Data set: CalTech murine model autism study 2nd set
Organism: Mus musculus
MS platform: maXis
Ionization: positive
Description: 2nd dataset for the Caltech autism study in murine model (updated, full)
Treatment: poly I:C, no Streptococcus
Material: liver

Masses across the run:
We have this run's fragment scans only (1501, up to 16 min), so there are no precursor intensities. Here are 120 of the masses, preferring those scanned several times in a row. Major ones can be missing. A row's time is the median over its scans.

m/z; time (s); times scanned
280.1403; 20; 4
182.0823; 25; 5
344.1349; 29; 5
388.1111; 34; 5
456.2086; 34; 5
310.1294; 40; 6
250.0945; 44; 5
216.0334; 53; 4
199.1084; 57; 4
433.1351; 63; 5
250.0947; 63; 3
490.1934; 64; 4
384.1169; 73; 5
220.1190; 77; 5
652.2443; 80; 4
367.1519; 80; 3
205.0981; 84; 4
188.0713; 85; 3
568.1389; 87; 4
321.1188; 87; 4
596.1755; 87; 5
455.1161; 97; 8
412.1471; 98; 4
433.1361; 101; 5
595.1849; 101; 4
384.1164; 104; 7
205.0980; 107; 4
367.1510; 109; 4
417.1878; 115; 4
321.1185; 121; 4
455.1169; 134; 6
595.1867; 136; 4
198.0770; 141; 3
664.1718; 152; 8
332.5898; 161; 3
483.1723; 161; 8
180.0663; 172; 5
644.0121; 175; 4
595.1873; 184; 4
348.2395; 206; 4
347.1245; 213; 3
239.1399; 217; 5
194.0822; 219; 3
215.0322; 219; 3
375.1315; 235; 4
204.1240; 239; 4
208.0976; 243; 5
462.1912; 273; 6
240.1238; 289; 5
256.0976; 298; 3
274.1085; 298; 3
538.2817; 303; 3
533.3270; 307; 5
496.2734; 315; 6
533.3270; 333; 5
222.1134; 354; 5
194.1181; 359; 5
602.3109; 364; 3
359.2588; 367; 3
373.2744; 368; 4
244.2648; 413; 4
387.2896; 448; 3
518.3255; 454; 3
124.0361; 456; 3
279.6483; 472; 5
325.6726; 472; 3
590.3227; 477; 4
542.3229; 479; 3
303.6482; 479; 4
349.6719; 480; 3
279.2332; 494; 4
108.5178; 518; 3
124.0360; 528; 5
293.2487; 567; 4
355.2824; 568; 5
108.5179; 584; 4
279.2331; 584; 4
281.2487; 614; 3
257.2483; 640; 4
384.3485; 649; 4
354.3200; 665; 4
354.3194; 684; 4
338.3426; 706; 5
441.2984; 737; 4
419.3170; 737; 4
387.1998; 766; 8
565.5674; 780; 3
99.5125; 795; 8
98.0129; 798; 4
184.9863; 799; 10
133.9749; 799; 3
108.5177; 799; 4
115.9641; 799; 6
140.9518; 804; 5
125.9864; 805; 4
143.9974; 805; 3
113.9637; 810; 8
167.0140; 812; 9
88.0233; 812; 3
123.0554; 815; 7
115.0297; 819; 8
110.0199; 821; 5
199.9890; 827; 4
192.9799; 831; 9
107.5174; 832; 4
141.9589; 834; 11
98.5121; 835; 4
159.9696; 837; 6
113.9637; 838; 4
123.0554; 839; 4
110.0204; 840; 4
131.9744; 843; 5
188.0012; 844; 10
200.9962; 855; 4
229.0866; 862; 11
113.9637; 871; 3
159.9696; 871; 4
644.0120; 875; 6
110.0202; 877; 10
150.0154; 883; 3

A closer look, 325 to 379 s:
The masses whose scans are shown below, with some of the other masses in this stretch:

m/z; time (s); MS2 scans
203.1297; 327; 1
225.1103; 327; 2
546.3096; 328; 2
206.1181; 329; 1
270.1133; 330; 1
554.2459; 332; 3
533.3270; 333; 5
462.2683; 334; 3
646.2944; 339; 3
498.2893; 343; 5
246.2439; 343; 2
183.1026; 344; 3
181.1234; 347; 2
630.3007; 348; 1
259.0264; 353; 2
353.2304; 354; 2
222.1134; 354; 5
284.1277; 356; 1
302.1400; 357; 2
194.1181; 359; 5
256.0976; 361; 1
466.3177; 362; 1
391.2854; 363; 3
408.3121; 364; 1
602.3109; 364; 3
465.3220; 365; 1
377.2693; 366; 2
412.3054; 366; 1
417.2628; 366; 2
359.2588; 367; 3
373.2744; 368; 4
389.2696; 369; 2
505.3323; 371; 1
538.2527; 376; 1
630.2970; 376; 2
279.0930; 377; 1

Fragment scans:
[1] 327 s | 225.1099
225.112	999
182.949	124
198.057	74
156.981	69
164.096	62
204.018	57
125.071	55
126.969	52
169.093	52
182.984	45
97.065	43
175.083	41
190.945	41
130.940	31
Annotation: Tentative composition C10H18NaO4+. This ion alone may not settle the call.

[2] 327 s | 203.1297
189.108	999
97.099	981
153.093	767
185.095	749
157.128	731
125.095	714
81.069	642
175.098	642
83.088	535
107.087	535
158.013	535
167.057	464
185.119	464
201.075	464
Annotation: Precursor loses H2O to 185.119, C2H4 to 175.098. No formula scored well. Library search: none.

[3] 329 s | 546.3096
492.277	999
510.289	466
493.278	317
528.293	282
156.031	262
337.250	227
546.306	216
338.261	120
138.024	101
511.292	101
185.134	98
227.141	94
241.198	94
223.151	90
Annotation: [M+H]+ of C27H47NO8S; best candidate, uncertain: CC(CCC(=O)NC(CO)CS(=O)(=O)O)C1CCC2C3C(O)CC4CC(O)CCC4(C)C3CC(O)C12C. Likely class: Steroids and steroid derivatives. A better scan would help confirm this.
Possible structures for C27H47NO8S [M+H]+ (probability): CC(CCC(=O)NC(CO)CS(=O)(=O)O)C1CCC2C3C(O)CC4CC(O)CCC4(C)C3CC(O)C12C 0.65; none of these 0.35
Assigned peaks: 223.151 = C14H23S+; 241.198 = C15H29S+; 338.261 = C24H34O+•; 492.277 = C27H42NO5S+; 510.289 = C27H44NO6S+; 546.306 = precursor

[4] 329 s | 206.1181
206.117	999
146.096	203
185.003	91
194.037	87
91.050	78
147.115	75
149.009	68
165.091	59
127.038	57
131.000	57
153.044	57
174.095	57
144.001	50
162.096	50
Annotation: Tentative composition C12H16NO2+.

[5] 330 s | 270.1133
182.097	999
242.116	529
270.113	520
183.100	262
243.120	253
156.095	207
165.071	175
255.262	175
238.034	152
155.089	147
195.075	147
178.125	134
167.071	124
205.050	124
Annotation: Ion C16H16NO3+, likely [M+H]+ of C16H15NO3; structure open.

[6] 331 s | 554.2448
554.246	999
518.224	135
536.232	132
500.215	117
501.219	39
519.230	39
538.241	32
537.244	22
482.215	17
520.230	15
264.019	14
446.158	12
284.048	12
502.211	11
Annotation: Precursor loses H2O to 536.232, 2 H2O to 518.224, 3 H2O to 500.215. Candidate ion formulas, none certain: C27H40NO9S+, score 0.12. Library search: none.

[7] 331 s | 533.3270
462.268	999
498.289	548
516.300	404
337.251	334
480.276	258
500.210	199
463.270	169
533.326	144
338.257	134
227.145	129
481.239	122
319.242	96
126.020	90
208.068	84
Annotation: C26H45NO7S, [M+NH4]+: Taurocholic acid or an isomer (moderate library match). CC(CCC(=O)NCCS(=O)(=O)O)C1CCC2C3C(O)CC4CC(O)CCC4(C)C3CC(O)C12C.
Assigned peaks: 227.145 = C16H19O+; 462.268 = C26H40NO4S+; 480.276 = C26H42NO5S+; 498.289 = C26H44NO6S+; 516.300 = C26H46NO7S+; 533.326 = precursor

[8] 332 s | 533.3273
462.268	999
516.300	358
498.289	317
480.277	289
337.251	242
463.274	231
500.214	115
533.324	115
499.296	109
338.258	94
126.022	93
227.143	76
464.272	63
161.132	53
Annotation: C26H45NO7S, [M+NH4]+: Taurocholic acid or an isomer (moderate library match). CC(CCC(=O)NCCS(=O)(=O)O)C1CCC2C3C(O)CC4CC(O)CCC4(C)C3CC(O)C12C.
Assigned peaks: 126.022 = C2H8NO3S+; 161.132 = C12H17+; 227.143 = C16H19O+; 462.268 = C26H40NO4S+; 463.274 = C23H43O7S+; 480.277 = C26H42NO5S+; 498.289 = C26H44NO6S+; 499.296 = C26H45NO6S+•; 516.300 = C26H46NO7S+; 533.324 = precursor

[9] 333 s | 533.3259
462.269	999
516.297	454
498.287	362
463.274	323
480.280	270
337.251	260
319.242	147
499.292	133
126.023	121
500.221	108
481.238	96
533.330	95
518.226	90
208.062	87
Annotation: Formula C26H45NO7S, ion [M+NH4]+. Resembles Taurocholic acid (CC(CCC(=O)NCCS(=O)(=O)O)C1CCC2C3C(O)CC4CC(O)CCC4(C)C3CC(O)C12C) but not peak for peak; possibly an isomer.
Assigned peaks: 126.023 = C2H8NO3S+; 208.062 = C10H10NO4+; 462.269 = C26H40NO4S+; 480.280 = C26H42NO5S+; 498.287 = C26H44NO6S+; 516.297 = C26H46NO7S+; 533.330 = precursor

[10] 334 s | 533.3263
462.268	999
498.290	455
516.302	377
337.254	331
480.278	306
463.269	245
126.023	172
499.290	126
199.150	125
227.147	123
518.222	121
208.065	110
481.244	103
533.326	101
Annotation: Formula C26H45NO7S, ion [M+NH4]+. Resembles Taurocholic acid (CC(CCC(=O)NCCS(=O)(=O)O)C1CCC2C3C(O)CC4CC(O)CCC4(C)C3CC(O)C12C) but not peak for peak; possibly an isomer.
Assigned peaks: 126.023 = C2H8NO3S+; 199.150 = C15H19+; 208.065 = C7H14NO4S+; 227.147 = C13H23OS+; 462.268 = C26H40NO4S+; 480.278 = C26H42NO5S+; 498.290 = C26H44NO6S+; 516.302 = C26H46NO7S+; 533.326 = precursor

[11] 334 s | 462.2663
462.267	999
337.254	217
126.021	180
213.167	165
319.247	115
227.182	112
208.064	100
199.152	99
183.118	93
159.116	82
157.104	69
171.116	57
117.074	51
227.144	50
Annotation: Tentative composition C26H40NO4S+. A better scan would help confirm this.
Assigned peaks: 117.074 = C6H13S+; 126.021 = C2H8NO3S+; 157.104 = C9H17S+; 159.116 = C12H15+; 171.116 = C13H15+; 183.118 = C14H15+; 199.152 = C12H23S+; 208.064 = C7H14NO4S+; 213.167 = C13H25S+; 227.144 = C16H19O+; 227.182 = C14H27S+; 319.247 = C21H35S+; 337.254 = C24H33O+; 462.267 = precursor

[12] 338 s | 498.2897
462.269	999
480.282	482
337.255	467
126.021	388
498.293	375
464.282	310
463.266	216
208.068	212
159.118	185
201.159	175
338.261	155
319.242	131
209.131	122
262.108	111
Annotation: Ion formula C26H44NO6S+; adduct and structure open. Likely class: Steroids and steroid derivatives. May be an in-source fragment.
Assigned peaks: 159.118 = C12H15+; 209.131 = C16H17+; 262.108 = C14H16NO4+; 319.242 = C24H31+; 462.269 = C26H40NO4S+; 480.282 = C26H42NO5S+; 498.293 = precursor

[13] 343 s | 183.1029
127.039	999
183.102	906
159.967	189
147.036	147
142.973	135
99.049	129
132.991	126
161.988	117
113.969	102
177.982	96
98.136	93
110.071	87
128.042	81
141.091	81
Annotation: Ion C10H15O3+, likely [M+H]+ of C10H14O3; structure open. A better scan would help confirm this.
Assigned peaks: 127.039 = C6H7O3+; 141.091 = C8H13O2+; 183.102 = precursor

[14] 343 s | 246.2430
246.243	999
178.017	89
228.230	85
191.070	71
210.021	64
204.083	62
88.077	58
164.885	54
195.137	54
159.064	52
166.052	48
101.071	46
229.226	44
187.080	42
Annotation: Tentative composition C14H32NO2+.

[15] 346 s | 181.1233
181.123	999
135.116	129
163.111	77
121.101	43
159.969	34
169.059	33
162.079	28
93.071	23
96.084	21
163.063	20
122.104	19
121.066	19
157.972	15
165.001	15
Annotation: Ion C11H17O2+, likely [M+H]+ of C11H16O2; structure open.
Possible structures for C11H16O2 [M+H]+ (probability): Dihydroactinidiolide, CC1(C)CCCC2(C)OC(=O)C=C12 0.29; 3a,7,7a-trimethyl-4,7-dihydro-3H-2-benzofuran-1-one, CC1C=CCC2(C)COC(=O)C12C 0.11; 7-methyl-3-oxatricyclo[6.2.1.02,7]undecan-4-one, CC12CCC(=O)OC1C1CCC2C1 0.04; none of these 0.56
Assigned peaks: 93.071 = C7H9+; 121.101 = C9H13+; 135.116 = C10H15+; 163.111 = C11H15O+; 181.123 = precursor

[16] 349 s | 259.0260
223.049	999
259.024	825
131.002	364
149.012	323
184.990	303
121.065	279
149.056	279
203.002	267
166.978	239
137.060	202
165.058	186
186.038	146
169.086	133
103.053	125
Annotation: Reads as iron adduct ion (FeC9H15O5+). A better scan would help confirm this.

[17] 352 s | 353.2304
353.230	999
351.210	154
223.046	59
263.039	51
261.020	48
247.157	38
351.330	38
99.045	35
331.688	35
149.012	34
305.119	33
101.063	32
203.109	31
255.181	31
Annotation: Tentative composition C20H33O5+. A better scan would help confirm this.

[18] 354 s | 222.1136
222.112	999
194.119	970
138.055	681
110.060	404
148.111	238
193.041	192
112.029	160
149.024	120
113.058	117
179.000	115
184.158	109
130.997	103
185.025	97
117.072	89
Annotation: Ion C12H16NO3+, likely [M+H]+ of C12H15NO3; structure open.
Assigned peaks: 110.060 = C6H8NO+; 138.055 = C7H8NO2+; 149.024 = C8H5O3+; 194.119 = C11H16NO2+; 222.112 = precursor

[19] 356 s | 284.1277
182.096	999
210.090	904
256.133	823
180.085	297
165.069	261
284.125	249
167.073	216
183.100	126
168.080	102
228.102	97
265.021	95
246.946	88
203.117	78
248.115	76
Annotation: Ion C17H18NO3+, likely [M+H]+ of C17H17NO3; structure open.
Assigned peaks: 167.073 = C12H9N+•; 168.080 = C9H12O3+•; 182.096 = C13H12N+; 210.090 = C14H12NO+; 228.102 = C14H14NO2+; 256.133 = C16H18NO2+; 284.125 = precursor

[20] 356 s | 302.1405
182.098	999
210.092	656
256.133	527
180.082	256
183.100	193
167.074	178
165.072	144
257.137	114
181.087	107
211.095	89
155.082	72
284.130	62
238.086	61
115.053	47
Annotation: Tentative composition C17H20NO4+.
Assigned peaks: 115.053 = C9H7+; 167.074 = C12H9N+•; 180.082 = C13H10N+; 182.098 = C13H12N+; 210.092 = C14H12NO+; 238.086 = C15H12NO2+; 256.133 = C16H18NO2+; 284.130 = C17H18NO3+

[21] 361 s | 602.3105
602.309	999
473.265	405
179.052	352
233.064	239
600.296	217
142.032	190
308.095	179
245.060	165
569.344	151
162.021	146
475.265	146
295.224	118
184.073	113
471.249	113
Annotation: Tentative composition C28H48N3O9S+. The call may need more than this one scan.
Assigned peaks: 142.032 = C6H8NOS+; 295.224 = C13H31N2O5+; 308.095 = C15H18NO4S+; 471.249 = C26H35N2O6+; 473.265 = C26H37N2O6+; 602.309 = precursor

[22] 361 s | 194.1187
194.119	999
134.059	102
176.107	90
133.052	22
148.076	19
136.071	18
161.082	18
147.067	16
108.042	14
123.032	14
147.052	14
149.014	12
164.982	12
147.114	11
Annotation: Ion C11H16NO2+, likely [M+H]+ of C11H15NO2; structure open. A better scan would help confirm this.
Assigned peaks: 123.032 = C6H5NO2+•; 133.052 = C8H7NO+•; 134.059 = C8H8NO+; 148.076 = C9H10NO+; 176.107 = C11H14NO+; 194.119 = precursor

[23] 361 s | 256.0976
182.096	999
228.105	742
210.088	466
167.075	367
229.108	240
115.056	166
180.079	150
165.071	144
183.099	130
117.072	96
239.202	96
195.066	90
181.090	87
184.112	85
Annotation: Ion formula C15H14NO3+; adduct and structure open. A better scan would help confirm this.

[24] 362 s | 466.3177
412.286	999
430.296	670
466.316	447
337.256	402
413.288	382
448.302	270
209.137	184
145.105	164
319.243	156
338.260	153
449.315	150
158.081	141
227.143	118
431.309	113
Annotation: [M+H]+ of C26H43NO6. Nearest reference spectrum glycocholic acid, C1CC(O)CC2CC(O)C3C(CC(O)C4(C)C(C(C)CCC(=O)NCC(=O)O)CCC34)C12C; the fit is partial, so an isomer is as likely.
Assigned peaks: 158.081 = C7H12NO3+; 209.137 = C9H21O5+; 227.143 = C16H19O+; 319.243 = C24H31+; 337.256 = C24H33O+; 412.286 = C26H38NO3+; 430.296 = C26H40NO4+; 449.315 = C26H43NO5+•; 466.316 = precursor

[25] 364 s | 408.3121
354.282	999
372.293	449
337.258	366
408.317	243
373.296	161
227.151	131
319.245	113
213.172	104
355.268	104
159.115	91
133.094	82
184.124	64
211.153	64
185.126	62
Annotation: Ion C24H42NO4+, likely [M+H]+ of C24H41NO4; structure open. Likely class: Steroids and steroid derivatives.
Possible structures for C24H41NO4 [M+H]+ (probability): CC(CCC(N)=O)C1CCC2C3C(O)CC4CC(O)CCC4(C)C3CC(O)C12C 0.31; CC(CCC(=O)O)C1CCC2C3C(O)CC4CC(N)CCC4(C)C3CC(O)C12C 0.05; CC(CCC(N)=O)C1CCC2C3C(O)C(O)C4CC(O)CCC4(C)C3CCC12C (in silico) 0.05; none of these 0.59
Assigned peaks: 319.245 = C24H31+; 354.282 = C24H36NO+; 372.293 = C24H38NO2+

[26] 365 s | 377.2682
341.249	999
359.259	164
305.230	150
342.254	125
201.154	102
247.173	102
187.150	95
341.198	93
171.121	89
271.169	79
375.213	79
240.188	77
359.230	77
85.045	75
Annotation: Ion C23H37O4+, likely [M+H]+ of C23H36O4; structure open.
Assigned peaks: 187.150 = C14H19+; 341.249 = C23H33O2+; 359.259 = C23H35O3+

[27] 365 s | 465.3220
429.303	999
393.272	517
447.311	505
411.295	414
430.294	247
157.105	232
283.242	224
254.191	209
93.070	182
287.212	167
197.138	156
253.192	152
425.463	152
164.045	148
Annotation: Tentative composition C27H45O6+. Much of the strong signal is not assigned to this ion.

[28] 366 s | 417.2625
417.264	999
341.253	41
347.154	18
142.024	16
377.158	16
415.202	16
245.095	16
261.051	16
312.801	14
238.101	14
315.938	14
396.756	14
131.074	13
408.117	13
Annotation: Tentative composition C23H38NaO5+. This ion alone may not settle the call.

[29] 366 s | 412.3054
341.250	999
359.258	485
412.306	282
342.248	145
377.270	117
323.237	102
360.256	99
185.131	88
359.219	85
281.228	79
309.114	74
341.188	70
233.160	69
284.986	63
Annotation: Ion formula C23H42NO5+; adduct and structure open.
Possible structures for C23H38O5 [M+NH4]+ (probability): Norcholic acid, CC(CC(=O)O)C1CCC2C3C(O)CC4CC(O)CCC4(C)C3CC(O)C12C 0.34; CC(CCC(=O)O)C1CCC2C1C(O)CC1C2C(O)CC2CC(O)CCC21C 0.07; CC12CCC(O)CC1CC(O)C1C2CC(O)C2(C)C(CCCC(=O)O)CCC12 0.04; none of these 0.55
Assigned peaks: 281.228 = C21H29+; 323.237 = C23H31O+; 341.250 = C23H33O2+; 359.258 = C23H35O3+; 360.256 = C22H34NO3+; 377.270 = C23H37O4+; 412.306 = precursor

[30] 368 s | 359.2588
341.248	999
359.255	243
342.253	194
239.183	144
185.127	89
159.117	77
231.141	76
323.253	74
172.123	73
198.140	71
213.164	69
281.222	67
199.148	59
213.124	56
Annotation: Appears at about the same time as scan 26, and the two masses fit one molecule, C23H36O4, as [M+H]+ there and [M+H-H2O]+ here. So this ion is probably C23H35O3+.
Assigned peaks: 159.117 = C12H15+; 199.148 = C15H19+; 213.164 = C16H21+; 341.248 = C23H33O2+; 359.255 = precursor

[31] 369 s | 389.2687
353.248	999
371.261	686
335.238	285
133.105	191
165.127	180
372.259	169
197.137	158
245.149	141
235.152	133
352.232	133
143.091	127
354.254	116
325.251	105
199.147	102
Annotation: Precursor loses 2 H2O to 353.248, 3 H2O to 335.238, CH2O2 + H2O to 325.251. Candidate ion formulas, none certain: C24H37O4+, score 0.93. Assuming C24H37O4+: fragments: 371.261 C24H35O3+, 353.248 C24H33O2+, 335.238 C24H31O+, 325.251 C23H33O+, 199.147 C15H19+, 165.127 C11H17O+. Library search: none.

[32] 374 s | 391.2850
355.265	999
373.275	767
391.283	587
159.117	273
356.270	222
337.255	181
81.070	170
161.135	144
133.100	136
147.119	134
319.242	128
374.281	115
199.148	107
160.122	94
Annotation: Ion formula C24H39O4+; adduct and structure open. Likely class: Steroids and steroid derivatives.
Assigned peaks: 81.070 = C6H9+; 133.100 = C10H13+; 159.117 = C12H15+; 199.148 = C15H19+; 319.242 = C24H31+; 337.255 = C24H33O+; 355.265 = C24H35O2+; 373.275 = C24H37O3+; 391.283 = precursor

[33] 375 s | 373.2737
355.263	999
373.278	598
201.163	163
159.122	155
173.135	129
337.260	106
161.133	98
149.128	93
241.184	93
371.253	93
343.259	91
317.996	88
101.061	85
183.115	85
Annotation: Ion formula C24H37O3+; adduct and structure open.
Assigned peaks: 101.061 = C5H9O2+; 161.133 = C12H17+; 201.163 = C15H21+; 355.263 = C24H35O2+; 373.278 = precursor

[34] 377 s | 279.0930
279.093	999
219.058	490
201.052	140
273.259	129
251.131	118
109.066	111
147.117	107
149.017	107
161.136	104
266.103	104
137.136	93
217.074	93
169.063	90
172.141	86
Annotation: Ion formula C18H16OP+; adduct and structure open. A better scan would help confirm this.

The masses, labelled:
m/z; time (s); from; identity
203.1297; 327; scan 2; no label
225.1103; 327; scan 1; tentatively C10H18NaO4+
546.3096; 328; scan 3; tentatively CC(CCC(=O)NC(CO)CS(=O)(=O)O)C1CCC2C3C(O)CC4CC(O)CCC4(C)C3CC(O)C12C, C27H47NO8S [M+H]+
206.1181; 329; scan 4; tentatively C12H16NO2+
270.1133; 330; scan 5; probably C16H15NO3 [M+H]+
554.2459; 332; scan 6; no label
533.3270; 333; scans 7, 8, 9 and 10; tentatively Taurocholic acid or an isomer, C26H45NO7S [M+NH4]+
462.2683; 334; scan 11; tentatively C26H40NO4S+
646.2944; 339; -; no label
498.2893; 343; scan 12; C26H44NO6S+
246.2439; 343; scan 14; tentatively C14H32NO2+
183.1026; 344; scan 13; probably C10H14O3 [M+H]+
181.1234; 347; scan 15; probably C11H16O2 [M+H]+
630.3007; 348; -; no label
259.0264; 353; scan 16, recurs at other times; probably an iron adduct ion (perhaps background, or a peak's tail)
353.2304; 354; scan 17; tentatively C20H33O5+
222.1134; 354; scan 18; probably C12H15NO3 [M+H]+
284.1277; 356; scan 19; probably C17H17NO3 [M+H]+
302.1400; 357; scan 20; tentatively C17H20NO4+
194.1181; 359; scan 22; probably C11H15NO2 [M+H]+
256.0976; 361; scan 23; probably C15H14NO3+
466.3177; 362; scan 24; tentatively glycocholic acid or an isomer, C26H43NO6 [M+H]+
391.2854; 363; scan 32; C24H39O4+
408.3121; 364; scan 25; probably C24H41NO4 [M+H]+
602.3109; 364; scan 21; tentatively C28H48N3O9S+
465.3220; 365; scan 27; tentatively C27H45O6+ (the spectrum may be mixed)
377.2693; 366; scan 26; probably C23H36O4 [M+H]+
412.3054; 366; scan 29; C23H42NO5+
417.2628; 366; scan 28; tentatively C23H38NaO5+
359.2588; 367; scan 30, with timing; probably [M+H-H2O]+ of the molecule that gives 377.2693 (C23H36O4)
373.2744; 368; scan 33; C24H37O3+
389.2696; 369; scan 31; no label
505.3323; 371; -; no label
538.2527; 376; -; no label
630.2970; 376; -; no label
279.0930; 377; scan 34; probably C18H16OP+

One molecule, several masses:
- At 366 s, 2 masses probably come from one molecule, C23H36O4: 377.2693 [M+H]+ and 359.2588 [M+H-H2O]+.